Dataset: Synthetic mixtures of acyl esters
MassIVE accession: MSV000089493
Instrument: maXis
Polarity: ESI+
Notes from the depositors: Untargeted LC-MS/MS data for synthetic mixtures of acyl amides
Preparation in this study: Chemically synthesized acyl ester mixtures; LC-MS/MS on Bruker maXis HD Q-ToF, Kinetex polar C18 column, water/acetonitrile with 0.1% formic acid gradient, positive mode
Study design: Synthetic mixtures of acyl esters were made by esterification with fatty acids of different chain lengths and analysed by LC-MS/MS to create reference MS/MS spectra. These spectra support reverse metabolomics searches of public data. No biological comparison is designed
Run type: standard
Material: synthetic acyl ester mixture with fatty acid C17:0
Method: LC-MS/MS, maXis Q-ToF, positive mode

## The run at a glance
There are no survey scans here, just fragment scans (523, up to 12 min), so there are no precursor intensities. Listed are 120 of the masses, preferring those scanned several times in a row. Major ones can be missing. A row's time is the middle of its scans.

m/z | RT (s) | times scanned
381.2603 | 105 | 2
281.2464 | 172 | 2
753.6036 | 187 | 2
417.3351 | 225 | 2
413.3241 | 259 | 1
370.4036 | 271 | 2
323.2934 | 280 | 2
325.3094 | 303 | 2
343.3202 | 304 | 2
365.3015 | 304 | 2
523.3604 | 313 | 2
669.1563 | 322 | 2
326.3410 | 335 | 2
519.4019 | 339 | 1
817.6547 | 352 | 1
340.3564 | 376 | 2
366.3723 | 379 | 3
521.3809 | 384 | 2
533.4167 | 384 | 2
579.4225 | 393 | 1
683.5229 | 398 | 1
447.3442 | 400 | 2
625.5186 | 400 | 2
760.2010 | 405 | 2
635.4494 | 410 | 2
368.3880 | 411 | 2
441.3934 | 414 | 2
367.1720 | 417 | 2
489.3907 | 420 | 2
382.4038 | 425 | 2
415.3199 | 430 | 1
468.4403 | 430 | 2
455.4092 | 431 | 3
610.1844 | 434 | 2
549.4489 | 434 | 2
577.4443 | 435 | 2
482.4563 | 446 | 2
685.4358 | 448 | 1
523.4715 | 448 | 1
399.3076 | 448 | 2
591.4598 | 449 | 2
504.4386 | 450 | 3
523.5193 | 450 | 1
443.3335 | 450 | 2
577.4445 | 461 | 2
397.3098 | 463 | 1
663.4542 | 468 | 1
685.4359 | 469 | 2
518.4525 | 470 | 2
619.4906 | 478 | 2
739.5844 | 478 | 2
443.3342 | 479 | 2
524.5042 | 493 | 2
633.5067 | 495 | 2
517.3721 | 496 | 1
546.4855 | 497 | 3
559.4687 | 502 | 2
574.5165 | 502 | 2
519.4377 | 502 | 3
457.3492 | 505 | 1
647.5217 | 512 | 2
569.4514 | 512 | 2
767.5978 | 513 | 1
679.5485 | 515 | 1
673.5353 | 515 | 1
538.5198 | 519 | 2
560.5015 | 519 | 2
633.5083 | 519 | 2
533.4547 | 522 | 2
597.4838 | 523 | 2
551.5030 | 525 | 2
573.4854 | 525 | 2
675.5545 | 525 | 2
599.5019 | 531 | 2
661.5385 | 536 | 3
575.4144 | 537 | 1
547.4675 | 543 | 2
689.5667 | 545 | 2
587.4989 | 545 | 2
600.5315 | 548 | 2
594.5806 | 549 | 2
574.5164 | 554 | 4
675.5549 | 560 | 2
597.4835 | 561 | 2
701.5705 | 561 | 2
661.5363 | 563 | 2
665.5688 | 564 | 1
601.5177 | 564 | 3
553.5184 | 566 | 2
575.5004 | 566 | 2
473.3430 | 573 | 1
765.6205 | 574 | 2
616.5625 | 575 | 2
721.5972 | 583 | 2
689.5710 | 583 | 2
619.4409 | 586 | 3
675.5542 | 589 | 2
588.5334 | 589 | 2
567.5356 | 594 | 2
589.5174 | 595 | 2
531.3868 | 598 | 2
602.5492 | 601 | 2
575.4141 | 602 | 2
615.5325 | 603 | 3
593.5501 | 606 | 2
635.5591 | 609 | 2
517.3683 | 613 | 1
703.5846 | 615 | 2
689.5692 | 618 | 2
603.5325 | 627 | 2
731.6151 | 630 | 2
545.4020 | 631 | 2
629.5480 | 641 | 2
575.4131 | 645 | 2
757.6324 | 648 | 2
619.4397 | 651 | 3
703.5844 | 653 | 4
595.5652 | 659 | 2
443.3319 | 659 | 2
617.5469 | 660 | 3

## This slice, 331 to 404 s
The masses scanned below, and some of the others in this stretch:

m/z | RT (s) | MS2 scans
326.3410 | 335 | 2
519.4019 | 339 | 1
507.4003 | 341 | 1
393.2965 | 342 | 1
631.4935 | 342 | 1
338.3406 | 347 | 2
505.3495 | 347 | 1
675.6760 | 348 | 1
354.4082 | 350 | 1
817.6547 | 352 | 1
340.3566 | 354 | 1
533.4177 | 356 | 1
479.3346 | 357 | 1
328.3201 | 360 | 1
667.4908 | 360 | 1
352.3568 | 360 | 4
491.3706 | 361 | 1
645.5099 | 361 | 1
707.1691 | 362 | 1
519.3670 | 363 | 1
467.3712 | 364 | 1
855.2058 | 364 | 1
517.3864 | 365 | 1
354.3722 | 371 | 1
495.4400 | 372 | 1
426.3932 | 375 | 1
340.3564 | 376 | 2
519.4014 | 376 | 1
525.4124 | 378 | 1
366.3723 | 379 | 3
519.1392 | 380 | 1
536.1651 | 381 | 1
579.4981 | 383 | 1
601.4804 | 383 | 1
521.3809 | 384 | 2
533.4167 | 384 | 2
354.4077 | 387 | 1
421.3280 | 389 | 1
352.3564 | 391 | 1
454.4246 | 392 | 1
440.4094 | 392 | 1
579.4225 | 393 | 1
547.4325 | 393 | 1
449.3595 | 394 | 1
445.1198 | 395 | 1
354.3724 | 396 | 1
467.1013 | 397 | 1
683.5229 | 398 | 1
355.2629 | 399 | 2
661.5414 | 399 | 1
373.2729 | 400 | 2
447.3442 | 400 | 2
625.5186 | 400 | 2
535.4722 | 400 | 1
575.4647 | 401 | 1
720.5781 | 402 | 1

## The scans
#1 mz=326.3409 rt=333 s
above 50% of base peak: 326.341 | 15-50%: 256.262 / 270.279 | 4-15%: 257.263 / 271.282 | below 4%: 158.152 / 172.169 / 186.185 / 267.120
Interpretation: Likely formula C21H43NO ([M+H]+, ion C21H44NO+). Estimated probability 0.95. Class: Fatty Acyls.
Assigned peaks:
m/z 158.152 C9H20NO+ (loss of C12H24)
m/z 186.185 C11H24NO+ (loss of C10H20)
m/z 256.262 C16H34NO+ (loss of C5H10)
m/z 270.279 C17H36NO+ (loss of C4H8)
m/z 326.341 C21H44NO+ precursor
Candidates for C21H43NO [M+H]+, with the chance of each:
N-(3-methylbutyl)hexadecanamide, CCCCCCCCCCCCCCCC(=O)NCCC(C)C: 0.23
amylamine-C16:0, CCCCCCCCCCCCCCCC(=O)NCCCCC: 0.09
CCCCCCCCCCCCCCCC(=O)NCC(C)CC (in silico): 0.04
none of these: 0.64

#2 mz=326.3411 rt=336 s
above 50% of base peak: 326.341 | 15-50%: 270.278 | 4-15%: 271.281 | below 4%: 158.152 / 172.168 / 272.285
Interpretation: [M+H]+ of C21H43NO; a weak lead is N-butylheptadecanamide, CCCCCCCCCCCCCCCCC(=O)NCCCC or something close to it. Estimated probability 0.52. Class: Fatty Acyls.
Assigned peaks:
m/z 158.152 C9H20NO+ (loss of C12H24)
m/z 270.278 C17H36NO+ (loss of C4H8)
m/z 326.341 C21H44NO+ precursor
Candidates for C21H43NO [M+H]+, with the chance of each:
N-butylheptadecanamide, CCCCCCCCCCCCCCCCC(=O)NCCCC: 0.19
N-butyl-N-methylhexadecanamide, CCCCCCCCCCCCCCCC(=O)N(C)CCCC: 0.05
none of these: 0.76

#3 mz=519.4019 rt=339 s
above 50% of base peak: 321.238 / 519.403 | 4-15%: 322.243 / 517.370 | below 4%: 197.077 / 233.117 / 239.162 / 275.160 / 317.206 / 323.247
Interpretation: Ion formula probably C32H55O5+. This scan alone may not settle the call. Estimated probability 0.78.
Assigned peaks:
m/z 321.238 C20H33O3+ (loss of C12H22O2)
m/z 519.403 C32H55O5+ precursor

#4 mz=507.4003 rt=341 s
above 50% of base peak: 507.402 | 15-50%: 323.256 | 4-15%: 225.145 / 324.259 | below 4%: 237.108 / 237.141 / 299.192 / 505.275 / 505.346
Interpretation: Ion formula probably C31H55O5+. This scan alone may not settle the call. Estimated probability 0.73.
Assigned peaks:
m/z 225.145 C13H21O3+
m/z 323.256 C20H35O3+ (loss of C11H20O2)
m/z 507.402 C31H55O5+ precursor

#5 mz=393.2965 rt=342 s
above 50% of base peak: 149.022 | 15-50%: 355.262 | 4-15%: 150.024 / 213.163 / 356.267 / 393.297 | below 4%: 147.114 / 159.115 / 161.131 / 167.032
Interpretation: Likely formula C22H42O4 ([M+Na]+, ion C22H42NaO4+).

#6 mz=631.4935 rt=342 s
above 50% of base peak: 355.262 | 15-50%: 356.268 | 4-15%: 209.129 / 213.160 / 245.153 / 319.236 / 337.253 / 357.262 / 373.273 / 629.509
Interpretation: C39H66O6, seen as [M+H]+: *OC1CCC2(C)C(C1)CC(O)C1C2CC(O)C2(C)C(C(C)CCC(=O)O)CCC12 with * = one 15:1 acyl chain. Double-bond position and branching are not determined.
Assigned peaks:
m/z 209.129 C16H17+
m/z 213.160 C16H21+
m/z 245.153 C16H21O2+
m/z 319.236 C24H31+
m/z 355.262 C24H35O2+
m/z 373.273 C24H37O3+

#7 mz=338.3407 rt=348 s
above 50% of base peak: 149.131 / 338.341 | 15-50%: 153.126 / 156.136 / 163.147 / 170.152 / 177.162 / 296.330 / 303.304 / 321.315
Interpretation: FA 22:1 amide, C22H43NO, [M+H]+ (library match).
Assigned peaks:
m/z 149.131 C11H17+
m/z 153.126 C10H17O+ (loss of C12H27N)
m/z 156.136 C9H18NO+ (loss of C13H26)
m/z 163.147 C12H19+
m/z 170.152 C10H20NO+ (loss of C12H24)
m/z 177.162 C13H21+
m/z 296.330 C20H42N+ (loss of C2H2O)
m/z 303.304 C22H39+ (loss of H2O + NH3)
m/z 321.315 C22H41O+ (loss of NH3)
m/z 338.341 C22H44NO+ precursor

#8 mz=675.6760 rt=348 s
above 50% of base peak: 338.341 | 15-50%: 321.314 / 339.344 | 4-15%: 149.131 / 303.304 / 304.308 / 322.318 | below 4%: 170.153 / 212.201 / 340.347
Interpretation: Appears at about the same time as scan 7, and the two masses fit one molecule, C22H43NO, as [M+H]+ there and [2M+H]+ here. That would make the ion C44H87N2O2+.
Assigned peaks:
m/z 149.131 C11H17+
m/z 303.304 C22H39+
m/z 321.314 C22H41O+
m/z 338.341 C22H44NO+

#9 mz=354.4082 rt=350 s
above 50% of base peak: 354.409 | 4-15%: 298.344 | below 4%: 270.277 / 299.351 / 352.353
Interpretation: Ion formula probably C24H52N+. Estimated probability 0.90.
Assigned peaks:
m/z 298.344 C20H44N+ (loss of C4H8)
m/z 354.409 C24H52N+ precursor

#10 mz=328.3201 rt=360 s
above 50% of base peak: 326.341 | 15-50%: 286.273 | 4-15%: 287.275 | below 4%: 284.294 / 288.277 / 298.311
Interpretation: Ion formula probably C20H42NO2+. Some main peaks are unassigned, so the spectrum may be mixed.

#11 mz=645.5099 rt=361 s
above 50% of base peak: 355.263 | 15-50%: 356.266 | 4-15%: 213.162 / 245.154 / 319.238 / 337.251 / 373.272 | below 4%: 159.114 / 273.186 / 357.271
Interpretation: Likely formula C40H68O6 ([M+H]+, ion C40H69O6+). Estimated probability 0.93.
Assigned peaks:
m/z 213.162 C16H21+
m/z 245.154 C16H21O2+
m/z 319.238 C24H31+
m/z 337.251 C24H33O+
m/z 355.263 C24H35O2+
m/z 373.272 C24H37O3+
Candidates for C40H68O6 [M+H]+, with the chance of each:
CCCCCC=CCCCCCCCCC(=O)OC1CCC2(C)C(C1)CC(O)C1C2CC(O)C2(C)C(C(C)CCC(=O)O)CCC12 (in silico): 0.17
none of these: 0.83

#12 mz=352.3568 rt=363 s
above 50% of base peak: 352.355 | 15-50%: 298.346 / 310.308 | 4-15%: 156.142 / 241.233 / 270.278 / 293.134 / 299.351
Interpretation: Ion formula probably C23H46NO+. Estimated probability 0.68.
Assigned peaks:
m/z 270.278 C17H36NO+ (loss of C6H10)
m/z 298.346 C20H44N+ (loss of C3H2O)
m/z 310.308 C20H40NO+ (loss of C3H6)
m/z 352.355 C23H46NO+ precursor
Candidates for C23H45NO [M+H]+, with the chance of each:
N-(18-methylnonadecyl)prop-2-enamide, C=CC(=O)NCCCCCCCCCCCCCCCCCC(C)C: 0.39
none of these: 0.61

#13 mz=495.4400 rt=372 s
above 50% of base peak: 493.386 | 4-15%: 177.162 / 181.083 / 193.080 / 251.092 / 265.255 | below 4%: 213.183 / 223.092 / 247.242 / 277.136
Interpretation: Ion formula probably C31H59O4+. Some main peaks are unassigned, so the spectrum may be mixed.

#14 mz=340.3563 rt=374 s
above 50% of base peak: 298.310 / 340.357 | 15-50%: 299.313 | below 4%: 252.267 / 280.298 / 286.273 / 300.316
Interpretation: Likely formula C22H45NO ([M+H]+, ion C22H46NO+). Estimated probability 0.96.
Assigned peaks:
m/z 298.310 C19H40NO+ (loss of C3H6)
m/z 340.357 C22H46NO+ precursor
Candidates for C22H45NO [M+H]+, with the chance of each:
N-hexylhexadecanamide, CCCCCCCCCCCCCCCC(=O)NCCCCCC: 0.13
none of these: 0.87

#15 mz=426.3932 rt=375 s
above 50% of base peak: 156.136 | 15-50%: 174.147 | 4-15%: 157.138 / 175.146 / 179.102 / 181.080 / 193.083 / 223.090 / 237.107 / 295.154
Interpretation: Ion formula probably C26H52NO3+. Estimated probability 0.71.
Assigned peaks:
m/z 156.136 C9H18NO+
m/z 174.147 C9H20NO2+
m/z 175.146 C13H19+

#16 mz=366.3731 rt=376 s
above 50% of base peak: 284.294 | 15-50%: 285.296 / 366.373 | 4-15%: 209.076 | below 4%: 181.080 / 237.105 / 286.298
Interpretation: [M+H]+ of C24H47NO; a weak lead is N-cyclohexyloctadecanamide, CCCCCCCCCCCCCCCCCC(=O)NC1CCCCC1 or something close to it. Estimated probability 0.66.
Assigned peaks:
m/z 284.294 C18H38NO+ (loss of C6H10)
m/z 366.373 C24H48NO+ precursor

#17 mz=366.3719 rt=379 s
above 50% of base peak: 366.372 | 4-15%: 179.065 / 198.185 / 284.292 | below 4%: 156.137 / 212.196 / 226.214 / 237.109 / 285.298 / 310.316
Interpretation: Ion formula probably C24H48NO+. Estimated probability 0.79.
Assigned peaks:
m/z 156.137 C9H18NO+
m/z 198.185 C12H24NO+ (loss of C12H24)
m/z 226.214 C14H28NO+ (loss of C10H20)
m/z 284.292 C18H38NO+ (loss of C6H10)
m/z 366.372 C24H48NO+ precursor

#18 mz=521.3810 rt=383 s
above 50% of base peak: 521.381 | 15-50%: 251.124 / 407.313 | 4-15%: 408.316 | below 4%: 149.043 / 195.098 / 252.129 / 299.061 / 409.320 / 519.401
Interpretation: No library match. Tentative formulas, best first: C29H54NaO6+, score 0.14.

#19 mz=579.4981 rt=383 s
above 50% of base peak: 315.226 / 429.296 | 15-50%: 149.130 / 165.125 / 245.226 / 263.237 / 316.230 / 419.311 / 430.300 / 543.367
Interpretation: Likely formula C36H66O5 ([M+H]+, ion C36H67O5+).

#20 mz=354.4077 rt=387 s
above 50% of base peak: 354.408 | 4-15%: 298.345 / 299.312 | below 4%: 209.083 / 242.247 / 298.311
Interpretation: Ion formula probably C24H52N+.

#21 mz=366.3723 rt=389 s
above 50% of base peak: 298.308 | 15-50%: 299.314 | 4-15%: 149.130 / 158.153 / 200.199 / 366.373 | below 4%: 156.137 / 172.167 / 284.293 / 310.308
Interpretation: Likely formula C24H47NO ([M+H]+, ion C24H48NO+). Estimated probability 0.89.
Assigned peaks:
m/z 149.130 C11H17+
m/z 158.153 C9H20NO+
m/z 200.199 C12H26NO+ (loss of C12H22)
m/z 298.308 C19H40NO+ (loss of C5H8)
m/z 366.373 C24H48NO+ precursor
Candidates for C24H47NO [M+H]+, with the chance of each:
CCCCCCCCCCCCCCCCCCC(=O)NC1CCCC1 (in silico): 0.15
amylamine-C19:1, CCCCCCCCC=CCCCCCCCCC(=O)NCCCCC: 0.09
none of these: 0.76

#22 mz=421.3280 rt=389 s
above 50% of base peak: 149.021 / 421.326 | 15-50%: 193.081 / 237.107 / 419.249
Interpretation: Ion formula probably C24H46NaO4+. Another ion of the same compound would help confirm this.

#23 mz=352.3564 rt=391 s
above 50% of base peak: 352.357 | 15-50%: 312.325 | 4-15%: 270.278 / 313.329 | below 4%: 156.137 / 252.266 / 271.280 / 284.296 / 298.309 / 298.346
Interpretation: Ion formula C23H46NO+; adduct and structure open. Estimated probability 0.94.
Assigned peaks:
m/z 270.278 C17H36NO+ (loss of C6H10)
m/z 312.325 C20H42NO+ (loss of C3H4)
m/z 352.357 C23H46NO+ precursor

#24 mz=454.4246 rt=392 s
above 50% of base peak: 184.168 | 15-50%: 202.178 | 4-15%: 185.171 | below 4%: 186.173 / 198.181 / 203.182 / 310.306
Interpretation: Likely formula C28H55NO3 ([M+H]+, ion C28H56NO3+). Estimated probability 0.92.
Assigned peaks:
m/z 184.168 C11H22NO+
m/z 202.178 C11H24NO2+
Candidates for C28H55NO3 [M+H]+, with the chance of each:
CCCCCCCCCCCCCCCCC(=O)NCCCCCCCCCCC(=O)O (in silico): 0.18
none of these: 0.82

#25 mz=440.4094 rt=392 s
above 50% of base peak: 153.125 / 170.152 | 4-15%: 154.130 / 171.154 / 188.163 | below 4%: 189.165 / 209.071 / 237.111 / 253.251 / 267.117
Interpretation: Ion formula C27H54NO3+; adduct and structure open. Estimated probability 0.93.
Assigned peaks:
m/z 153.125 C10H17O+
m/z 170.152 C10H20NO+
m/z 188.163 C10H22NO2+

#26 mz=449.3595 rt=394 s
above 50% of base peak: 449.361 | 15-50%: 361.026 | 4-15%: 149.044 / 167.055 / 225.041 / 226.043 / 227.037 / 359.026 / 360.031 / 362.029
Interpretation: Ion formula C26H50NaO4+; adduct and structure open. Another ion of the same compound would help confirm this.

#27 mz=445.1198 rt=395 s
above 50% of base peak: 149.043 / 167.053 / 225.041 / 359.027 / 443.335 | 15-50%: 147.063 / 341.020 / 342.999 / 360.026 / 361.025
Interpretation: Reads as siloxane background ion. Estimated probability 0.95.

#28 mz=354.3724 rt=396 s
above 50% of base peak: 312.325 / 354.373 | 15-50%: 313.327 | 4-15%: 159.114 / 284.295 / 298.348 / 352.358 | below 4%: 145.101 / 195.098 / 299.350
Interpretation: Likely formula C23H47NO ([M+H]+, ion C23H48NO+). Estimated probability 0.92.
Assigned peaks:
m/z 284.295 C18H38NO+ (loss of C5H10)
m/z 312.325 C20H42NO+ (loss of C3H6)
m/z 354.373 C23H48NO+ precursor
Candidates for C23H47NO [M+H]+, with the chance of each:
N,N-dimethylhenicosanamide, CCCCCCCCCCCCCCCCCCCCC(=O)N(C)C: 0.12
N-propan-2-ylicosanamide, CCCCCCCCCCCCCCCCCCCC(=O)NC(C)C: 0.04
none of these: 0.84

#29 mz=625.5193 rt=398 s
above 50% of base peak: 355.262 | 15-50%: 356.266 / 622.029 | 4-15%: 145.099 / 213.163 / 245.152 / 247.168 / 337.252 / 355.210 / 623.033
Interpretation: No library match. Tentative formulas, best first: C41H69O4+, score 0.30.

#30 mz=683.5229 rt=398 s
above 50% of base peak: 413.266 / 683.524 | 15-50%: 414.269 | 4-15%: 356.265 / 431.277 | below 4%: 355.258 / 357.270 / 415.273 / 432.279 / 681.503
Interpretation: Likely cholic acid-C17:0, CCCCCCCCCCCCCCCCC(=O)OC1CCC2(C)C(C1)CC(O)C1C2CC(O)C2(C)C(C(C)CCC(=O)O)CCC12 or a close isomer (C41H72O6, [M+Na]+). Another ion of the same compound would help confirm this. Estimated probability 0.80.
Assigned peaks:
m/z 413.266 C24H38NaO4+
m/z 683.524 C41H72NaO6+ precursor

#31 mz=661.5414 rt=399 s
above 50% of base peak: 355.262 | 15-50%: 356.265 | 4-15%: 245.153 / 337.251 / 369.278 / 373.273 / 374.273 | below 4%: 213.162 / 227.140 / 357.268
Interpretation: Comes out with scan 30, and the two masses fit one molecule, C41H72O6, as [M+Na]+ there and [M+H]+ here. Level 2: cholic acid-C17:0 | C41H72O6 | [M+H]+ | CCCCCCCCCCCCCCCCC(=O)OC1CCC2(C)C(C1)CC(O)C1C2CC(O)C2(C)C(C(C)CCC(=O)O)CCC12 Chain, branch and double-bond positions are not determined.
Assigned peaks:
m/z 213.162 C16H21+
m/z 227.140 C16H19O+
m/z 245.153 C16H21O2+
m/z 337.251 C24H33O+
m/z 355.262 C24H35O2+
m/z 373.273 C24H37O3+

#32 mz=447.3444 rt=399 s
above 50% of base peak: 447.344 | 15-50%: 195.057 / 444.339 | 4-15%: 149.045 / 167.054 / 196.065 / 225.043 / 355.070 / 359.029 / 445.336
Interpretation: Reads as siloxane background ion. This scan alone may not settle the call. Estimated probability 0.93.

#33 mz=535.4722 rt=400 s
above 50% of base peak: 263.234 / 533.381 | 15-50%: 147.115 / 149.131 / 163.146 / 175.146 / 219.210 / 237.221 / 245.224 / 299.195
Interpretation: Ion formula C34H63O4+; adduct and structure open. Estimated probability 0.99.
Assigned peaks:
m/z 147.115 C11H15+
m/z 149.131 C11H17+
m/z 163.146 C12H19+
m/z 175.146 C13H19+
m/z 219.210 C16H27+
m/z 237.221 C16H29O+
m/z 245.224 C18H29+
m/z 263.234 C18H31O+

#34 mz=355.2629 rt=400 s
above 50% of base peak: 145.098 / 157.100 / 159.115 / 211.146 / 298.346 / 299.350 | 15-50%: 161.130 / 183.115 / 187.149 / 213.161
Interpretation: Ion formula probably C24H35O2+. Estimated probability 0.84.
Assigned peaks:
m/z 157.100 C12H13+ (loss of C12H22O2)
m/z 159.115 C12H15+ (loss of C12H20O2)
m/z 161.130 C12H17+ (loss of C12H18O2)
m/z 183.115 C14H15+ (loss of C10H20O2)
m/z 211.146 C16H19+ (loss of C8H16O2)
m/z 213.161 C16H21+ (loss of C8H14O2)

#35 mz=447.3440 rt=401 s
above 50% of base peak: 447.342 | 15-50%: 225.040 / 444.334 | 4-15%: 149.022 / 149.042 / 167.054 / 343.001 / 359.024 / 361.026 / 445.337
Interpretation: Reads as siloxane background ion. Estimated probability 0.95.

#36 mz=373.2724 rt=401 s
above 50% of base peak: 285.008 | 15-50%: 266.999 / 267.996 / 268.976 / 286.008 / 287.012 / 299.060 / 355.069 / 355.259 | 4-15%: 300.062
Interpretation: Ion formula probably C24H37O3+. This scan alone may not settle the call. Some main peaks are unassigned, so the spectrum may be mixed.

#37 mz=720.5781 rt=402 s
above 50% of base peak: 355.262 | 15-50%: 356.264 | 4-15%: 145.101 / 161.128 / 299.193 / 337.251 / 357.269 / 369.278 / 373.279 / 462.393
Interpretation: Ion formula probably C43H78NO7+. Estimated probability 0.55.
Assigned peaks:
m/z 145.101 C11H13+
m/z 337.251 C24H33O+
m/z 355.262 C24H35O2+
m/z 369.278 C25H37O2+
m/z 462.393 C29H52NO3+

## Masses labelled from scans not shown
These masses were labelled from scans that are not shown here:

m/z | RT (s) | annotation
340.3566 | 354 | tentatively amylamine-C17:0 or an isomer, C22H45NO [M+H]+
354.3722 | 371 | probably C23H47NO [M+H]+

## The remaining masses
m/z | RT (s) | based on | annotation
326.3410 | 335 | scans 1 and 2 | tentatively N-butylheptadecanamide or an isomer, C21H43NO [M+H]+
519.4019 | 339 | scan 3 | tentatively C32H55O5+
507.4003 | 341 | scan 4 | tentatively C31H55O5+
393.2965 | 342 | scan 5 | probably C22H42O4 [M+Na]+
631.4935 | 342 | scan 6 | probably C39H66O6 [M+H]+
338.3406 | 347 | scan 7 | putatively FA 22:1 amide, C22H43NO [M+H]+, usually a lab contaminant
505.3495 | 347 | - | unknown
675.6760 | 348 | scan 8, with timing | probably [2M+H]+ of the molecule that gives 338.3406 (putatively FA 22:1 amide), usually a lab contaminant
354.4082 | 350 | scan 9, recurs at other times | tentatively C24H52N+ (perhaps background, or a peak's tail)
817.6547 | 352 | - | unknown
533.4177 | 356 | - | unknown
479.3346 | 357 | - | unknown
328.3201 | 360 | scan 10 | tentatively C20H42NO2+ (the spectrum may be mixed)
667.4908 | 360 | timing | probably [M+Na]+ of the molecule that gives 645.5099 (C40H68O6)
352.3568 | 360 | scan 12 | tentatively C23H46NO+
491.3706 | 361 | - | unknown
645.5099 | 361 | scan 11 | probably C40H68O6 [M+H]+
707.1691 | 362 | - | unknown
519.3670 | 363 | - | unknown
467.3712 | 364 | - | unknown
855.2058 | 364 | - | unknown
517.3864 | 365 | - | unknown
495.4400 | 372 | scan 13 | tentatively C31H59O4+ (the spectrum may be mixed)
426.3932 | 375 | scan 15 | tentatively C26H52NO3+
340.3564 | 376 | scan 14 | probably C22H45NO [M+H]+
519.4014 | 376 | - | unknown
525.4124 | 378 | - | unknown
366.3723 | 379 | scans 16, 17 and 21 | tentatively N-cyclohexyloctadecanamide or an isomer, C24H47NO [M+H]+, usually a lab contaminant
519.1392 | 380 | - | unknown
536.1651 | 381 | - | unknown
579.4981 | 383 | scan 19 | probably C36H66O5 [M+H]+
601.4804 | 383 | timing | probably [M+Na]+ of the molecule that gives 579.4981 (C36H66O5)
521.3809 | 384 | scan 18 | unknown
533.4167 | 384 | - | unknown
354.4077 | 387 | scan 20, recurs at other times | tentatively C24H52N+ (perhaps background, or a peak's tail)
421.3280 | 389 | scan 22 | tentatively C24H46NaO4+
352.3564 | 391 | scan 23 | C23H46NO+
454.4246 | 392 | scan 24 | probably C28H55NO3 [M+H]+
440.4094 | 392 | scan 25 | C27H54NO3+
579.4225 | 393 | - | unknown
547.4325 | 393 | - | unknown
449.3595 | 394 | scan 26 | probably C26H50NaO4+
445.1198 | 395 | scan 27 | probably a siloxane background ion
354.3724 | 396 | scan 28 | probably C23H47NO [M+H]+
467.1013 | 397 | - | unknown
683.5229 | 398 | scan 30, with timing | probably [M+Na]+ of the molecule that gives 661.5414 (putatively cholic acid-C17:0 or an isomer)
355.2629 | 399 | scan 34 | tentatively C24H35O2+
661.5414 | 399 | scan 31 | putatively cholic acid-C17:0 or an isomer, C41H72O6 [M+H]+
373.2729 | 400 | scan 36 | tentatively C24H37O3+ (the spectrum may be mixed)
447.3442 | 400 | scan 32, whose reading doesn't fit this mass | unknown
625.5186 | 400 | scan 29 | unknown
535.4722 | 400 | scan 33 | C34H63O4+
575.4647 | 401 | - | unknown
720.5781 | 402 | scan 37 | tentatively C43H78NO7+

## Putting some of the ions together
- At 347 s, 2 masses probably come from one molecule, putatively FA 22:1 amide (C22H43NO), usually a lab contaminant: 338.3406 [M+H]+ and 675.6760 [2M+H]+.
- At 361 s, 2 masses probably come from one molecule, C40H68O6: 645.5099 [M+H]+ and 667.4908 [M+Na]+.
- At 383 s, 2 masses probably come from one molecule, C36H66O5: 579.4981 [M+H]+ and 601.4804 [M+Na]+.
- At 399 s, 2 masses probably come from one molecule, putatively cholic acid-C17:0 or an isomer (C41H72O6): 661.5414 [M+H]+ and 683.5229 [M+Na]+.